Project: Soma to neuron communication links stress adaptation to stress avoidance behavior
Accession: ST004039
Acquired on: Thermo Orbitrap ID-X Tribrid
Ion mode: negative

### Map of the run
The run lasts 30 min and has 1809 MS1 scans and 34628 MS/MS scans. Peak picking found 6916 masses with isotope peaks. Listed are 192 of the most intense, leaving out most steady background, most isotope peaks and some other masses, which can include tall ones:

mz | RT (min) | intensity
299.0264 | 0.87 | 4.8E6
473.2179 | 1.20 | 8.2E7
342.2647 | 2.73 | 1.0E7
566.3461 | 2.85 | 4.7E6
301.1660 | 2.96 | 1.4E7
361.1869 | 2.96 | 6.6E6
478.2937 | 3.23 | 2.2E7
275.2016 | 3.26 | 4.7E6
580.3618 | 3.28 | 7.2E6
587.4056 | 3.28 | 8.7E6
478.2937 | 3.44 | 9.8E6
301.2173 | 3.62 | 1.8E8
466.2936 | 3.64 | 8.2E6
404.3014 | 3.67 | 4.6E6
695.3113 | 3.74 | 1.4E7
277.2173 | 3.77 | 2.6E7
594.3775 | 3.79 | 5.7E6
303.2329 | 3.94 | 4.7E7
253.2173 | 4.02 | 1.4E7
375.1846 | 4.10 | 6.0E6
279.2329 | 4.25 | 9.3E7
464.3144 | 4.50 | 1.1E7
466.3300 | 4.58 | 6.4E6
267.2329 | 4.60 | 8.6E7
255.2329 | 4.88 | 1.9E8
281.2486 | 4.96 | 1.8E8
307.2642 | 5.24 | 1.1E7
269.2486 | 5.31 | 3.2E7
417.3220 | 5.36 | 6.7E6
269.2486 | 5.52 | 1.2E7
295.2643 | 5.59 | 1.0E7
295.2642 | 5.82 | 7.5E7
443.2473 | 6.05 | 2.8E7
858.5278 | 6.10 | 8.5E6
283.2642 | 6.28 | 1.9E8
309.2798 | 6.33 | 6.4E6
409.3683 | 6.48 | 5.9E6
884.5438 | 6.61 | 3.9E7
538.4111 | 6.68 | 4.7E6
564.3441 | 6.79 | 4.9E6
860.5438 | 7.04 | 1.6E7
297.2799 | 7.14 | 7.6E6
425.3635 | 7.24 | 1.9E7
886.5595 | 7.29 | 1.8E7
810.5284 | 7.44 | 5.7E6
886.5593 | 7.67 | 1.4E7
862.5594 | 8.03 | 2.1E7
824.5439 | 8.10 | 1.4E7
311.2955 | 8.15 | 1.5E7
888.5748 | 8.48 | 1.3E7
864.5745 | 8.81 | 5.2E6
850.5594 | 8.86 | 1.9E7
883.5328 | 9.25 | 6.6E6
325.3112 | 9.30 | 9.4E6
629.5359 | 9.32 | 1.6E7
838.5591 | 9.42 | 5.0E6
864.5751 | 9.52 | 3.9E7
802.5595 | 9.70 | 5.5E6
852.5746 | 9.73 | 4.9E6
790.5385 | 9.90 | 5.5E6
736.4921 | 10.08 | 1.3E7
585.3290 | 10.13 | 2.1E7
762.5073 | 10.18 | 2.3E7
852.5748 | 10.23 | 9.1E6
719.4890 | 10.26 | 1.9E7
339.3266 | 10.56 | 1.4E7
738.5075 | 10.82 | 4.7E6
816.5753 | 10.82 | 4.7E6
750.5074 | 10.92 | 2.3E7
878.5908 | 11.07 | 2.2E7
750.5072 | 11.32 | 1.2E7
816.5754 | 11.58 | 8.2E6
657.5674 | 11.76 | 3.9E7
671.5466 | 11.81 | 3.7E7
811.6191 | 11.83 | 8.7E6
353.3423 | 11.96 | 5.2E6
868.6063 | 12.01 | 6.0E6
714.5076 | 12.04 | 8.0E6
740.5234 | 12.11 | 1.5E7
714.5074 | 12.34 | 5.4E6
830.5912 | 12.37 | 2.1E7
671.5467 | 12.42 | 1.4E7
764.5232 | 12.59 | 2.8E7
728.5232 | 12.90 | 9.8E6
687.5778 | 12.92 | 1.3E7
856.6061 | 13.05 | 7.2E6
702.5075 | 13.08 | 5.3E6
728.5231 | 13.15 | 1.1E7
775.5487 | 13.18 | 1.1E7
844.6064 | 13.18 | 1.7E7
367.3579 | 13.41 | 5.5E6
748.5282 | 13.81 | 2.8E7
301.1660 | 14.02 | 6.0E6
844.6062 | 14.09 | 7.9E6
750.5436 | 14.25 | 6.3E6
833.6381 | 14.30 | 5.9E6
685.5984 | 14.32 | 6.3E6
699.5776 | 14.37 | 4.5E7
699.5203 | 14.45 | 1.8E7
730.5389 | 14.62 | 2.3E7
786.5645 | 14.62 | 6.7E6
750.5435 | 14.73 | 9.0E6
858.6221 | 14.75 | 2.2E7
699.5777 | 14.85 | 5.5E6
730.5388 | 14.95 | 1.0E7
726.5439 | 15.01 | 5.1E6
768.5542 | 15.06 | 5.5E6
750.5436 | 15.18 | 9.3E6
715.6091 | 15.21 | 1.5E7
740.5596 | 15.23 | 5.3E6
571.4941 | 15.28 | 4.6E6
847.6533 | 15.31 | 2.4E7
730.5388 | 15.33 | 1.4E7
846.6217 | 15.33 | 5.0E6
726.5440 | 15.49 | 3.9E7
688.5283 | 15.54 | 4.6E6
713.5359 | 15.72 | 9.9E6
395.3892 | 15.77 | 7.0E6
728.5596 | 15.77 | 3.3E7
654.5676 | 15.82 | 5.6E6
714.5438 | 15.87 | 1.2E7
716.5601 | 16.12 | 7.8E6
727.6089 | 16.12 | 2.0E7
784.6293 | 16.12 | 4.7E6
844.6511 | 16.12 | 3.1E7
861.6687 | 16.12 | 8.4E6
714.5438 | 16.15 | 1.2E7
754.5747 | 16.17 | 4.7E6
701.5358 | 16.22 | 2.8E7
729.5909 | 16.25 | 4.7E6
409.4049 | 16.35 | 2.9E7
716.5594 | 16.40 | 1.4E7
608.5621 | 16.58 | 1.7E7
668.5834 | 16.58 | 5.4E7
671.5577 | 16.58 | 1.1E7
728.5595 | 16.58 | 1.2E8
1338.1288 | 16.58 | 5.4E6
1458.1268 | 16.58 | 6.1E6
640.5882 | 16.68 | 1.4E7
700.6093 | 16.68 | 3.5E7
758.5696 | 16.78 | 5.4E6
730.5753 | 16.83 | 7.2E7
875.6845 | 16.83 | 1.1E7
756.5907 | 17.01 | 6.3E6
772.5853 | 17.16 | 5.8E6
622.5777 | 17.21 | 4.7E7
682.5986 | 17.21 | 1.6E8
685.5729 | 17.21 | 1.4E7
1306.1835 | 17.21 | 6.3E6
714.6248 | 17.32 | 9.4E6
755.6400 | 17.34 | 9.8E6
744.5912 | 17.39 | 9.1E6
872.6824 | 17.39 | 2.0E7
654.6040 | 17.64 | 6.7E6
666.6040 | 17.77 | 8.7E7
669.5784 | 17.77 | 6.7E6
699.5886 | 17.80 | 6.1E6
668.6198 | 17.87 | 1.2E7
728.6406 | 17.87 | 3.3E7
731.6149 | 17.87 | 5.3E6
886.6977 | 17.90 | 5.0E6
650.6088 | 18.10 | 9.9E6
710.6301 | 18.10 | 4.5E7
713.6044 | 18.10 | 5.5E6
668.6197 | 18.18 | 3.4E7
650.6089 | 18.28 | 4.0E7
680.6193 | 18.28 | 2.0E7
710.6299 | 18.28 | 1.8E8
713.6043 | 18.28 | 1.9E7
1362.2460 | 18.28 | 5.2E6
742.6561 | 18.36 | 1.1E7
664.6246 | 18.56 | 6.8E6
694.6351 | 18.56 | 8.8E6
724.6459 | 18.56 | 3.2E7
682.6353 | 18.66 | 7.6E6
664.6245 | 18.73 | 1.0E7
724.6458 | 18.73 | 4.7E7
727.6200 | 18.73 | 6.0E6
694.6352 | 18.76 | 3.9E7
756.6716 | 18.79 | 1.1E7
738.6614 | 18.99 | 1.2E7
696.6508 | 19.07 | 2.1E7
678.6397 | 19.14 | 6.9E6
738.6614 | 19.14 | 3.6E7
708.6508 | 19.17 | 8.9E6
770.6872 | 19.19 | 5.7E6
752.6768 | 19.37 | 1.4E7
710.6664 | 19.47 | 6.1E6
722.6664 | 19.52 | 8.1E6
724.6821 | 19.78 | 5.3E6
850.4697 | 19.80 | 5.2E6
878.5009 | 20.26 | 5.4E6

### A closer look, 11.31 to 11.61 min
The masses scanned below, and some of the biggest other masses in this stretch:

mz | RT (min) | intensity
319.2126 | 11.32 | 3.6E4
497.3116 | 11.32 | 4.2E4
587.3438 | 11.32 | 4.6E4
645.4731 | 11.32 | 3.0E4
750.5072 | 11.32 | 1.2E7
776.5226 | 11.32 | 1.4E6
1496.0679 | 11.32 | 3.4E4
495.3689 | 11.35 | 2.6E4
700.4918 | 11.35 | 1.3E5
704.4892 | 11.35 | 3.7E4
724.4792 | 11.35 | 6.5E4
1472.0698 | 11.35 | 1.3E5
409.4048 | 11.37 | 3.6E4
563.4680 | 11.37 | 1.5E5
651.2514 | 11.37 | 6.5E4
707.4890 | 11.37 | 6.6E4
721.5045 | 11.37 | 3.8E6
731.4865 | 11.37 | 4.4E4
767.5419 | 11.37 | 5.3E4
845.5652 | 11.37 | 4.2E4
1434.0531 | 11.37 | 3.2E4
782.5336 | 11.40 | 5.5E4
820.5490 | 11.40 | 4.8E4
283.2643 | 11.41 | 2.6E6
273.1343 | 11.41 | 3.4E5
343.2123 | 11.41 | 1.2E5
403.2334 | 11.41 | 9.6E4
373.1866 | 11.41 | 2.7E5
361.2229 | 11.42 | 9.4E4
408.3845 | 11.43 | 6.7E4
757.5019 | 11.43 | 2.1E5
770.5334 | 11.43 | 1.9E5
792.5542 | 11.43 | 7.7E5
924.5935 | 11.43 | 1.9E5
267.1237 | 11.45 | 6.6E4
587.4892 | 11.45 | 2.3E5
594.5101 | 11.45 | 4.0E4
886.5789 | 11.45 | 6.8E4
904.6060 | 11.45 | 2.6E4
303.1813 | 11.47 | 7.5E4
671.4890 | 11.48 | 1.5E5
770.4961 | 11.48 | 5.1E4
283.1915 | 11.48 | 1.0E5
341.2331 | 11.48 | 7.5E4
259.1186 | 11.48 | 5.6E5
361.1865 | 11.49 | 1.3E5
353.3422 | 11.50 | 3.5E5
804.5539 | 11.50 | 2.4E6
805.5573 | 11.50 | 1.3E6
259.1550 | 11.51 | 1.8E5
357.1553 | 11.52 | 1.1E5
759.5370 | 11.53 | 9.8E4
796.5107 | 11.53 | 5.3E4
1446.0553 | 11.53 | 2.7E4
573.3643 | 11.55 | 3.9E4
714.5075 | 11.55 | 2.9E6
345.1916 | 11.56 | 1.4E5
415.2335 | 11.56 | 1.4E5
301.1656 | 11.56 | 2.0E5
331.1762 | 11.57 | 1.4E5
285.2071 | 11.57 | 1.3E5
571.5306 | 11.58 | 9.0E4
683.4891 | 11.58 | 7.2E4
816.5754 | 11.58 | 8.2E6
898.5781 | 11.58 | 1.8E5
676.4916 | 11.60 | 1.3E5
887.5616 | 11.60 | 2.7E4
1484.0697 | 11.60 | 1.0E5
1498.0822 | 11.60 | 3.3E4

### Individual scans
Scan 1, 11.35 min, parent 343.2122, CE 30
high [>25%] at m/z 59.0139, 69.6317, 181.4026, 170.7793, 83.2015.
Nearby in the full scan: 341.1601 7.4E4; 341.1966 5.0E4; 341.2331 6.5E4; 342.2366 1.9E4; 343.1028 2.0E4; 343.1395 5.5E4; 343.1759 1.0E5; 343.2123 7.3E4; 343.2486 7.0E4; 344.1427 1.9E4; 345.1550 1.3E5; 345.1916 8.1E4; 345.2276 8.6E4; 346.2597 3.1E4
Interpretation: Ion formula C18H31O6-; adduct and structure open. A better scan would help confirm this. The spectrum may be mixed.

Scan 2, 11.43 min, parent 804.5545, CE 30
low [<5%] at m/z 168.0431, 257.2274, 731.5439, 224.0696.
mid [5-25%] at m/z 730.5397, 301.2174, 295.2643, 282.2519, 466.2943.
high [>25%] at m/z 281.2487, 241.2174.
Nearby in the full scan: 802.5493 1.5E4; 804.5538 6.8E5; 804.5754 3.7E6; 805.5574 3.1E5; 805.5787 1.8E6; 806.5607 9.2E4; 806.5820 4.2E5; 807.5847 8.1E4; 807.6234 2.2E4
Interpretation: C46H79NO8P-; most likely C46H80NO8P as [M-H]-. No structure assigned. Confidence 0.96.
Peak formulas, by exact mass:
- 168.0431 = C4H11NO4P-
- 241.2174 = C15H29O2-
- 281.2487 = C18H33O2-
- 295.2643 = C19H35O2-
- 301.2174 = C20H29O2-
- 466.2943 = C22H45NO7P-

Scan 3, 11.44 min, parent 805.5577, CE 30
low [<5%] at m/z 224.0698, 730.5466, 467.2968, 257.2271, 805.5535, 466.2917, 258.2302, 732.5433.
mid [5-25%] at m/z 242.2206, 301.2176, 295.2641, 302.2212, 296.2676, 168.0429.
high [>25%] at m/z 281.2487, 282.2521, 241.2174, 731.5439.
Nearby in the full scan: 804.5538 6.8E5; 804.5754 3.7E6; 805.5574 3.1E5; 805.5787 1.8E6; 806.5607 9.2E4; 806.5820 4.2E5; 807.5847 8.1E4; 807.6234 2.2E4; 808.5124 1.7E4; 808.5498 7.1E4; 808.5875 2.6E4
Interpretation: A weak lead: PC 38:6, C46H80NO8P, [M-H]-. The selected precursor is its M+1 isotope peak. Confidence 0.66. The spectrum may be mixed.

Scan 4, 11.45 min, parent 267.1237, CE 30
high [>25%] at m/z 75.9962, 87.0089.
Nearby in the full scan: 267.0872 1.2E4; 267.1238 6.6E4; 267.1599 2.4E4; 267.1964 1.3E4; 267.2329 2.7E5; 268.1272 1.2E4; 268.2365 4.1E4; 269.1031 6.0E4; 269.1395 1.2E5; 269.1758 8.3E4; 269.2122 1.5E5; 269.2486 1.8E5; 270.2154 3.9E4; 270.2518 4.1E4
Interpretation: Ion formula C14H19O5-; adduct and structure open. This ion alone may not settle the call. Confidence 0.97.
Peak formulas, by exact mass:
- 87.0089 = C3H3O3-

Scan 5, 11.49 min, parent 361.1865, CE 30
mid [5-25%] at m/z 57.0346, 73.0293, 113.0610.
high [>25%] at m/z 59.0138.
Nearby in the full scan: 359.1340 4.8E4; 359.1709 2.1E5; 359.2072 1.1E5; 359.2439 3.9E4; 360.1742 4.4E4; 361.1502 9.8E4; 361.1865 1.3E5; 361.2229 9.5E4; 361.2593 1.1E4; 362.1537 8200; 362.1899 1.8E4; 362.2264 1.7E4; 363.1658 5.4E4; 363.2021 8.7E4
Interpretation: Ion formula C17H29O8-; adduct and structure open. Confidence 1.00.
Peak formulas, by exact mass:
- 57.0346 = C3H5O-
- 59.0138 = C2H3O2-
- 73.0293 = C3H5O2-
- 113.0610 = C6H9O2-

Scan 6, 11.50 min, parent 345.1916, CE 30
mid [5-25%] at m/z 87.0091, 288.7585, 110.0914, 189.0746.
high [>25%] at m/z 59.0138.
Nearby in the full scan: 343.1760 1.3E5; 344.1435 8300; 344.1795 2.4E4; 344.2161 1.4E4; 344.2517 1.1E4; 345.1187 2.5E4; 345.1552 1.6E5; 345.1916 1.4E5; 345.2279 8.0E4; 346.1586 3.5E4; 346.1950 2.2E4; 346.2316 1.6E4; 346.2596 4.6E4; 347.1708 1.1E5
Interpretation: Tentative composition C17H29O7-. Confidence 0.87. The spectrum may be mixed.
Peak formulas, by exact mass:
- 59.0138 = C2H3O2-
- 87.0091 = C3H3O3-

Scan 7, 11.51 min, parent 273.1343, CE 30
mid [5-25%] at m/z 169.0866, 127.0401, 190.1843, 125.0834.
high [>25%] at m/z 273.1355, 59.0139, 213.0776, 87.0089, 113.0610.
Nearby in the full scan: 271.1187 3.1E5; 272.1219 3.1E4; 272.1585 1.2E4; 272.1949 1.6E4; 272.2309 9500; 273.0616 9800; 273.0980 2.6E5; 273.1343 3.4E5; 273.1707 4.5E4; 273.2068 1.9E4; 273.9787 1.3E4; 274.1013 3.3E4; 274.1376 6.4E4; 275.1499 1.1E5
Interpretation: Ion formula C13H21O6-; adduct and structure open. Confidence 1.00.
Peak formulas, by exact mass:
- 59.0139 = C2H3O2-
- 87.0089 = C3H3O3-
- 113.0610 = C6H9O2-
- 127.0401 = C6H7O3-
- 169.0866 = C9H13O3-
- 213.0776 = C10H13O5- (C3H8O lost)
- 273.1355 = precursor

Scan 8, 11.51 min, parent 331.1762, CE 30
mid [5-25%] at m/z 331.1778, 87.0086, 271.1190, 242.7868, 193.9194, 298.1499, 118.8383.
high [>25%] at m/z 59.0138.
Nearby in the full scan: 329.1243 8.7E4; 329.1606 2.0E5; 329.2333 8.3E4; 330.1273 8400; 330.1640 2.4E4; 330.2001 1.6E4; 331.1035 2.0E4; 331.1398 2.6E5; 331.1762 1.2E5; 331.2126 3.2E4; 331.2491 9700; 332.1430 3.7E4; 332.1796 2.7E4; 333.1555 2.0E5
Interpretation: Ion formula C16H27O7-; adduct and structure open. Confidence 0.98.
Peak formulas, by exact mass:
- 59.0138 = C2H3O2-
- 87.0086 = C3H3O3-
- 271.1190 = C13H19O6- (C3H8O lost)
- 331.1778 = precursor

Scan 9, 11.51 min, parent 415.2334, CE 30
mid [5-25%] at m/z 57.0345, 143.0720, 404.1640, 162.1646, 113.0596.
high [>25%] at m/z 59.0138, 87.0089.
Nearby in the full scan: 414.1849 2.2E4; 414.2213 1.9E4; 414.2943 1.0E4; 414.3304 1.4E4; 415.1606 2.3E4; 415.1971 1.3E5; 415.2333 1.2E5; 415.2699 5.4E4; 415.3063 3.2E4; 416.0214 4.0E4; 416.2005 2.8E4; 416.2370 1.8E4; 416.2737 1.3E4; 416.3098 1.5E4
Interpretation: Ion formula C21H35O8-; adduct and structure open. Confidence 0.99.
Peak formulas, by exact mass:
- 57.0345 = C3H5O-
- 59.0138 = C2H3O2-
- 87.0089 = C3H3O3-
- 143.0720 = C7H11O3-

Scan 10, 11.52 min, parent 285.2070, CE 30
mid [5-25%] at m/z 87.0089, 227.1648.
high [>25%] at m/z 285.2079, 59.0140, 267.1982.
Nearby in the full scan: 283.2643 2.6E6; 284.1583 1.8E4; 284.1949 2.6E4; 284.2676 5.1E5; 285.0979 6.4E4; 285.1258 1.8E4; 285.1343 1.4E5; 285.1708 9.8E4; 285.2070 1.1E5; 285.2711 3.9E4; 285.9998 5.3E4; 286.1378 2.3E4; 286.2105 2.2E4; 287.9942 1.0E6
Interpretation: Ion formula C16H29O4-; adduct and structure open. Confidence 1.00.
Peak formulas, by exact mass:
- 59.0140 = C2H3O2-
- 87.0089 = C3H3O3-
- 227.1648 = C13H23O3- (C3H6O lost)
- 285.2079 = precursor

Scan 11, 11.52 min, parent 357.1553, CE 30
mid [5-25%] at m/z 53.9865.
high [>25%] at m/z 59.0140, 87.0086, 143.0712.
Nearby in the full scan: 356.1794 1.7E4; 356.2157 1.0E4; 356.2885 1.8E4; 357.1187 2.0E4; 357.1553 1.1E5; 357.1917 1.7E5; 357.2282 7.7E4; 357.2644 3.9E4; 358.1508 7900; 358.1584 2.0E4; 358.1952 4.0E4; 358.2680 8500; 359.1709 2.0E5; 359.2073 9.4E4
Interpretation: Ion formula C17H25O8-; adduct and structure open. Confidence 0.96.
Peak formulas, by exact mass:
- 59.0140 = C2H3O2-
- 87.0086 = C3H3O3-
- 143.0712 = C7H11O3-

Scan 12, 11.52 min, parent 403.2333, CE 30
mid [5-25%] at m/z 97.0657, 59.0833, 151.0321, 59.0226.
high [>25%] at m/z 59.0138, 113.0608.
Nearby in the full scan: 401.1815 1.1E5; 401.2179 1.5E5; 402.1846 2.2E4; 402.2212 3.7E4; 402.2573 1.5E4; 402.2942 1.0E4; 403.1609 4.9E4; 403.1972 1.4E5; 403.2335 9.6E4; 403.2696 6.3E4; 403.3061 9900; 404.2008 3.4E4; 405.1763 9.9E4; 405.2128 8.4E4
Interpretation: Ion formula C20H35O8-; adduct and structure open. Confidence 0.98.
Peak formulas, by exact mass:
- 59.0138 = C2H3O2-
- 97.0657 = C6H9O-
- 113.0608 = C6H9O2-

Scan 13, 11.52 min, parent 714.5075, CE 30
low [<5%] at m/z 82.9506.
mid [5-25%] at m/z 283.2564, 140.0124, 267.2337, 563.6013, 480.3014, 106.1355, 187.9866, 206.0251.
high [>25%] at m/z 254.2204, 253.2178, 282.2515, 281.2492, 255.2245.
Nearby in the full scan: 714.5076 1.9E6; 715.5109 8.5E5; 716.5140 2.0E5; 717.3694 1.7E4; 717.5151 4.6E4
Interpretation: PE 16:1_18:1, C39H74NO8P, [M-H]-; phosphatidylethanolamine by its class-specific fragments. Double-bond positions are not determined.
Peak formulas, by exact mass:
- 140.0124 = C2H7NO4P-
- 253.2178 = C16H29O2-
- 267.2337 = C17H31O2-
- 281.2492 = C18H33O2-

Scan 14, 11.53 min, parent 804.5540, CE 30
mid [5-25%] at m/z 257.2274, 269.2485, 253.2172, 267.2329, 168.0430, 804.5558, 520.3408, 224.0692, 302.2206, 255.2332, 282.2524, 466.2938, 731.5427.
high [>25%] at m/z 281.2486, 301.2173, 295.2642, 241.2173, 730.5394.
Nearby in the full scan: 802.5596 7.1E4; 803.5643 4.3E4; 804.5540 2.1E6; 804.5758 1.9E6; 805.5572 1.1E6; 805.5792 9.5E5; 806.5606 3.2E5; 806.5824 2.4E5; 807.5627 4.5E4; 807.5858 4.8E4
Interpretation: C46H79NO8P-; most likely C46H80NO8P as [M-H]-. No structure assigned. Confidence 0.96.
Peak formulas, by exact mass:
- 168.0430 = C4H11NO4P-
- 224.0692 = C7H15NO5P-
- 241.2173 = C15H29O2-
- 253.2172 = C16H29O2-
- 255.2332 = C16H31O2-
- 257.2274 = C19H29-
- 267.2329 = C17H31O2-
- 269.2485 = C17H33O2-
- 281.2486 = C18H33O2-
- 295.2642 = C19H35O2-
- 301.2173 = C20H29O2-
- 466.2938 = C22H45NO7P-
- 520.3408 = C26H51NO7P-
- 804.5558 = precursor

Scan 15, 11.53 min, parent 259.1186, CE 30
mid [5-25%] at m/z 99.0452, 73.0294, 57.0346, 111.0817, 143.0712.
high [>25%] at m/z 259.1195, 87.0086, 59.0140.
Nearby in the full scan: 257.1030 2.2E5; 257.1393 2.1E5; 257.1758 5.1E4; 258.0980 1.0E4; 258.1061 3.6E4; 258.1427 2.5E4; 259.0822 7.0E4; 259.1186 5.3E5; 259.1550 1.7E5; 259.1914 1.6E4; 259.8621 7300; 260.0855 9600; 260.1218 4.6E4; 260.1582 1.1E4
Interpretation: Ion formula C12H19O6-; adduct and structure open. Confidence 1.00.
Peak formulas, by exact mass:
- 57.0346 = C3H5O-
- 59.0140 = C2H3O2-
- 73.0294 = C3H5O2-
- 87.0086 = C3H3O3-
- 99.0452 = C5H7O2-
- 111.0817 = C7H11O-
- 143.0712 = C7H11O3-
- 259.1195 = precursor

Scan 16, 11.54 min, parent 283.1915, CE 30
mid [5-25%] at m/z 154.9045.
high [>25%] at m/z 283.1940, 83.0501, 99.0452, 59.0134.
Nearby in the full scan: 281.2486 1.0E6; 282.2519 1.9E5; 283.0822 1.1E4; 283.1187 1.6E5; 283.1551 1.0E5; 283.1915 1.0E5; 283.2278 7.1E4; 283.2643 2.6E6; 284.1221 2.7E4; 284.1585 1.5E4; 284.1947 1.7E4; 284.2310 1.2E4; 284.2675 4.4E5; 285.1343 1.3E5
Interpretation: Ion formula C16H27O4-; adduct and structure open. Confidence 0.91.
Peak formulas, by exact mass:
- 59.0134 = C2H3O2-
- 83.0501 = C5H7O-
- 99.0452 = C5H7O2-
- 283.1940 = precursor

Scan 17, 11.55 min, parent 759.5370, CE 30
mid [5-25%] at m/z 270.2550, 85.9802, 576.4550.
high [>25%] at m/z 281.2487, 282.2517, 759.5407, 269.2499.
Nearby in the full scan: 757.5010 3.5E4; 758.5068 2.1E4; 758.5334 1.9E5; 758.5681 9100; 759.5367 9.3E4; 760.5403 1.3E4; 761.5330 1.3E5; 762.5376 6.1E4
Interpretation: Tentative composition C41H77NO9P-. The selected precursor is its M+1 isotope peak.

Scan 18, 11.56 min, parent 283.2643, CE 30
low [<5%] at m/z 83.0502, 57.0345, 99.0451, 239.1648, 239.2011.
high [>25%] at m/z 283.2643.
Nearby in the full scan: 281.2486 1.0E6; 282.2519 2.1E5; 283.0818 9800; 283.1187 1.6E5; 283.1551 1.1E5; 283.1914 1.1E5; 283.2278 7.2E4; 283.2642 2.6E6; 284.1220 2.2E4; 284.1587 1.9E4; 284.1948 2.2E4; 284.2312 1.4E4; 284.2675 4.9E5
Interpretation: Ion formula C18H35O2-; adduct and structure open. May be an in-source fragment. Confidence 1.00.
Peak formulas, by exact mass:
- 57.0345 = C3H5O-
- 83.0502 = C5H7O-
- 99.0451 = C5H7O2-
- 239.2011 = C15H27O2- (C3H8 lost)
- 283.2643 = precursor

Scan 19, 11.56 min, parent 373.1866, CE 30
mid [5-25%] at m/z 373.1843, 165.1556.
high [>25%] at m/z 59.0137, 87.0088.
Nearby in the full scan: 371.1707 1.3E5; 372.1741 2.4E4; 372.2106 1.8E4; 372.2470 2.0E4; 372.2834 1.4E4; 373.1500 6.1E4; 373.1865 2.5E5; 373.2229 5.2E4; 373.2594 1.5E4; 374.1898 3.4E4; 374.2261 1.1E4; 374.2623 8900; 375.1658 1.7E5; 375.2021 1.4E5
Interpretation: Ion formula C18H29O8-; adduct and structure open. Confidence 0.91.
Peak formulas, by exact mass:
- 59.0137 = C2H3O2-
- 87.0088 = C3H3O3-
- 373.1843 = precursor

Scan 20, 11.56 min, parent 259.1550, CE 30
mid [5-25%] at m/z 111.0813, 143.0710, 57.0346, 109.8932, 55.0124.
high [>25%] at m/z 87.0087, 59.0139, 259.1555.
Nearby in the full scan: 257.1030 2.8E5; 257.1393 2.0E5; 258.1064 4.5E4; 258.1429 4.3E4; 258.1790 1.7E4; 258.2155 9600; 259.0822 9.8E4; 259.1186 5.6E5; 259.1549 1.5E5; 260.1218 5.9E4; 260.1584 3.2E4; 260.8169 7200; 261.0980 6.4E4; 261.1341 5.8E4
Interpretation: Ion formula C13H23O5-; adduct and structure open. Confidence 1.00.
Peak formulas, by exact mass:
- 57.0346 = C3H5O-
- 59.0139 = C2H3O2-
- 87.0087 = C3H3O3-
- 111.0813 = C7H11O-
- 143.0710 = C7H11O3-
- 259.1555 = precursor

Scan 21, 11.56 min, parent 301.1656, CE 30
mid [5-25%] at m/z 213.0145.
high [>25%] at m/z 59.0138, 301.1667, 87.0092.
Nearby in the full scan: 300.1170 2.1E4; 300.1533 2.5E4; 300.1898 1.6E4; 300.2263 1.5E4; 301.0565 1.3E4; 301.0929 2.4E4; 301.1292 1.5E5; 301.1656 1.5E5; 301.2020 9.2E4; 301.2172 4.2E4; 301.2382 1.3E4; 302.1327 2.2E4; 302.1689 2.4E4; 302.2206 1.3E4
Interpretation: Ion formula C15H25O6-; adduct and structure open. Confidence 0.95.
Peak formulas, by exact mass:
- 59.0138 = C2H3O2-
- 87.0092 = C3H3O3-
- 301.1667 = precursor

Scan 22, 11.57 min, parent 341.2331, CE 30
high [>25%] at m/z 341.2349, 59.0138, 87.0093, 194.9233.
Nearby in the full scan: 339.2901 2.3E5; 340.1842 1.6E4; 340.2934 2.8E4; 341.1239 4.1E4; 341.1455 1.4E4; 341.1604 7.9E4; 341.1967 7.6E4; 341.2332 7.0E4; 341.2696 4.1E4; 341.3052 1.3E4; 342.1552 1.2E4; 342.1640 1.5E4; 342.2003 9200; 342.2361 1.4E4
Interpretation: Ion formula C19H33O5-; adduct and structure open. Confidence 0.98.
Peak formulas, by exact mass:
- 59.0138 = C2H3O2-
- 87.0093 = C3H3O3-
- 341.2349 = precursor

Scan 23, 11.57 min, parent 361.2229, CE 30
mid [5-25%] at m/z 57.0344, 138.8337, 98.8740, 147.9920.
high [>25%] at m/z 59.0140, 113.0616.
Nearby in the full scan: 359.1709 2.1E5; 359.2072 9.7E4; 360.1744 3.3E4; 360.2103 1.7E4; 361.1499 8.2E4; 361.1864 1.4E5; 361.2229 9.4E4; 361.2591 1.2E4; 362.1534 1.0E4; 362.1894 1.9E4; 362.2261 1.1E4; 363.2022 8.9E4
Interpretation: Ion formula C18H33O7-; adduct and structure open. Confidence 0.99.
Peak formulas, by exact mass:
- 57.0344 = C3H5O-
- 59.0140 = C2H3O2-
- 113.0616 = C6H9O2-

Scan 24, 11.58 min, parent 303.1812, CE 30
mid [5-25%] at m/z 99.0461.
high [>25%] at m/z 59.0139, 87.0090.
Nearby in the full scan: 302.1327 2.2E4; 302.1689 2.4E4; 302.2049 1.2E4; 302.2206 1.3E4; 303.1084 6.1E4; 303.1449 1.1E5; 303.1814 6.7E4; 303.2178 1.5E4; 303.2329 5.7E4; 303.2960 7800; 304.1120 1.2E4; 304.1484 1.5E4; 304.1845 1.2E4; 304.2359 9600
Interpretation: Ion formula C15H27O6-; adduct and structure open. Confidence 0.98.
Peak formulas, by exact mass:
- 59.0139 = C2H3O2-
- 87.0090 = C3H3O3-
- 99.0461 = C5H7O2-

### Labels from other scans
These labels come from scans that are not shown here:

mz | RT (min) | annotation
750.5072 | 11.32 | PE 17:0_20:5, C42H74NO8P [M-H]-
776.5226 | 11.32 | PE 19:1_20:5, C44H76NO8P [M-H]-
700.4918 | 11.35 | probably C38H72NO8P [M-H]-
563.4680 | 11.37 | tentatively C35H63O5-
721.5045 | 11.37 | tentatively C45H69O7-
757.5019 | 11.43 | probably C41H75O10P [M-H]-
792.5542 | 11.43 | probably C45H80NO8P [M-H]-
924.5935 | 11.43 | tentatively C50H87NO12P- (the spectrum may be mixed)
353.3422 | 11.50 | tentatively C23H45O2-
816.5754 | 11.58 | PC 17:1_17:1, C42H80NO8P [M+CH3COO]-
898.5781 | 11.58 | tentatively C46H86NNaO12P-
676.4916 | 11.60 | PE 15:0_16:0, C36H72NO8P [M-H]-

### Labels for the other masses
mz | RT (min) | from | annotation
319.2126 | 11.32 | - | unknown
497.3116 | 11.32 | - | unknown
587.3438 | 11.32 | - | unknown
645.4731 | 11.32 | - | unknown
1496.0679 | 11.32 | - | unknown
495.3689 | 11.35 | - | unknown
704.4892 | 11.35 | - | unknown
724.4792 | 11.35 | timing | probably [M+NO3]- of the molecule that gives 721.5045 (tentatively C43H66O5)
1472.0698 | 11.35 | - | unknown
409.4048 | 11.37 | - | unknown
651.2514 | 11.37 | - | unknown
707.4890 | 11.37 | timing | probably [M+HCOO]- of the molecule that gives 721.5045 (tentatively C43H66O5)
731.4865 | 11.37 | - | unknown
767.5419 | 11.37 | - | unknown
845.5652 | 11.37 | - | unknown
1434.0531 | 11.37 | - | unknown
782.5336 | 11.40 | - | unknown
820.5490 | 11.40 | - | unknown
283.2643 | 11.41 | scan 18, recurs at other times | C18H35O2- (perhaps background, or a peak's tail)
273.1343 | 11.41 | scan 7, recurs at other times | C13H21O6- (perhaps background, or a peak's tail)
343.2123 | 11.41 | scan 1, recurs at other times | probably C18H31O6- (the spectrum may be mixed) (perhaps background, or a peak's tail)
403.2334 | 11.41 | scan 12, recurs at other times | C20H35O8- (perhaps background, or a peak's tail)
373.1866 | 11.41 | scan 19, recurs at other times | C18H29O8- (perhaps background, or a peak's tail)
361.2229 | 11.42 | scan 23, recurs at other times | C18H33O7- (perhaps background, or a peak's tail)
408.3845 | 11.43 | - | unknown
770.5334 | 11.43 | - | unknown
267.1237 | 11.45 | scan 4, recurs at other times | probably C14H19O5- (perhaps background, or a peak's tail)
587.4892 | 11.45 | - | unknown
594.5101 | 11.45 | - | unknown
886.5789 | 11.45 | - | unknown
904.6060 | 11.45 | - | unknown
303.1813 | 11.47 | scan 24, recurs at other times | C15H27O6- (perhaps background, or a peak's tail)
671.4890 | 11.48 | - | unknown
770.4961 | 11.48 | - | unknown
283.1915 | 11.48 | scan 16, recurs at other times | C16H27O4- (perhaps background, or a peak's tail)
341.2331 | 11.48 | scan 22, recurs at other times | C19H33O5- (perhaps background, or a peak's tail)
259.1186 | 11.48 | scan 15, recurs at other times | C12H19O6- (perhaps background, or a peak's tail)
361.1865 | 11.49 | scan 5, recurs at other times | C17H29O8- (perhaps background, or a peak's tail)
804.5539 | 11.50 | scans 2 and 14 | probably C46H80NO8P [M-H]-
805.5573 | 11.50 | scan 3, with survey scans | probably an isotope peak of 804.5539
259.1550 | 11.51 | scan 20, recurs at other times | C13H23O5- (perhaps background, or a peak's tail)
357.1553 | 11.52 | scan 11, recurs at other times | C17H25O8- (perhaps background, or a peak's tail)
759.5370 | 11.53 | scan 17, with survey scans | probably an isotope peak of 758.5333
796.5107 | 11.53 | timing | probably [M-H+CH3COONa]- of the molecule that gives 714.5075 (PE 16:1_18:1)
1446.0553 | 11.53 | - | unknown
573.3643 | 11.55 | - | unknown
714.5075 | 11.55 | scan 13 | PE 16:1_18:1, C39H74NO8P [M-H]-
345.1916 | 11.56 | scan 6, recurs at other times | tentatively C17H29O7- (the spectrum may be mixed) (perhaps background, or a peak's tail)
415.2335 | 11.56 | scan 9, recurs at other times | C21H35O8- (perhaps background, or a peak's tail)
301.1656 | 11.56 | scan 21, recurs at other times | C15H25O6- (perhaps background, or a peak's tail)
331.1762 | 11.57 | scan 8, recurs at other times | C16H27O7- (perhaps background, or a peak's tail)
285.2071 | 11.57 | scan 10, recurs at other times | C16H29O4- (perhaps background, or a peak's tail)
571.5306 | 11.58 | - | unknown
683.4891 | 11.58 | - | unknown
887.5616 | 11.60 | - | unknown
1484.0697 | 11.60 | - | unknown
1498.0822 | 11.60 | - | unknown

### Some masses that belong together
- At 11.37 min, 3 masses probably come from one molecule, C43H66O5: 721.5045 [M+CH3COO]-, 707.4890 [M+HCOO]- and 724.4792 [M+NO3]-.
- At 11.55 min, 2 masses probably come from one molecule, PE 16:1_18:1 (C39H74NO8P): 714.5075 [M-H]- and 796.5107 [M-H+CH3COONa]-.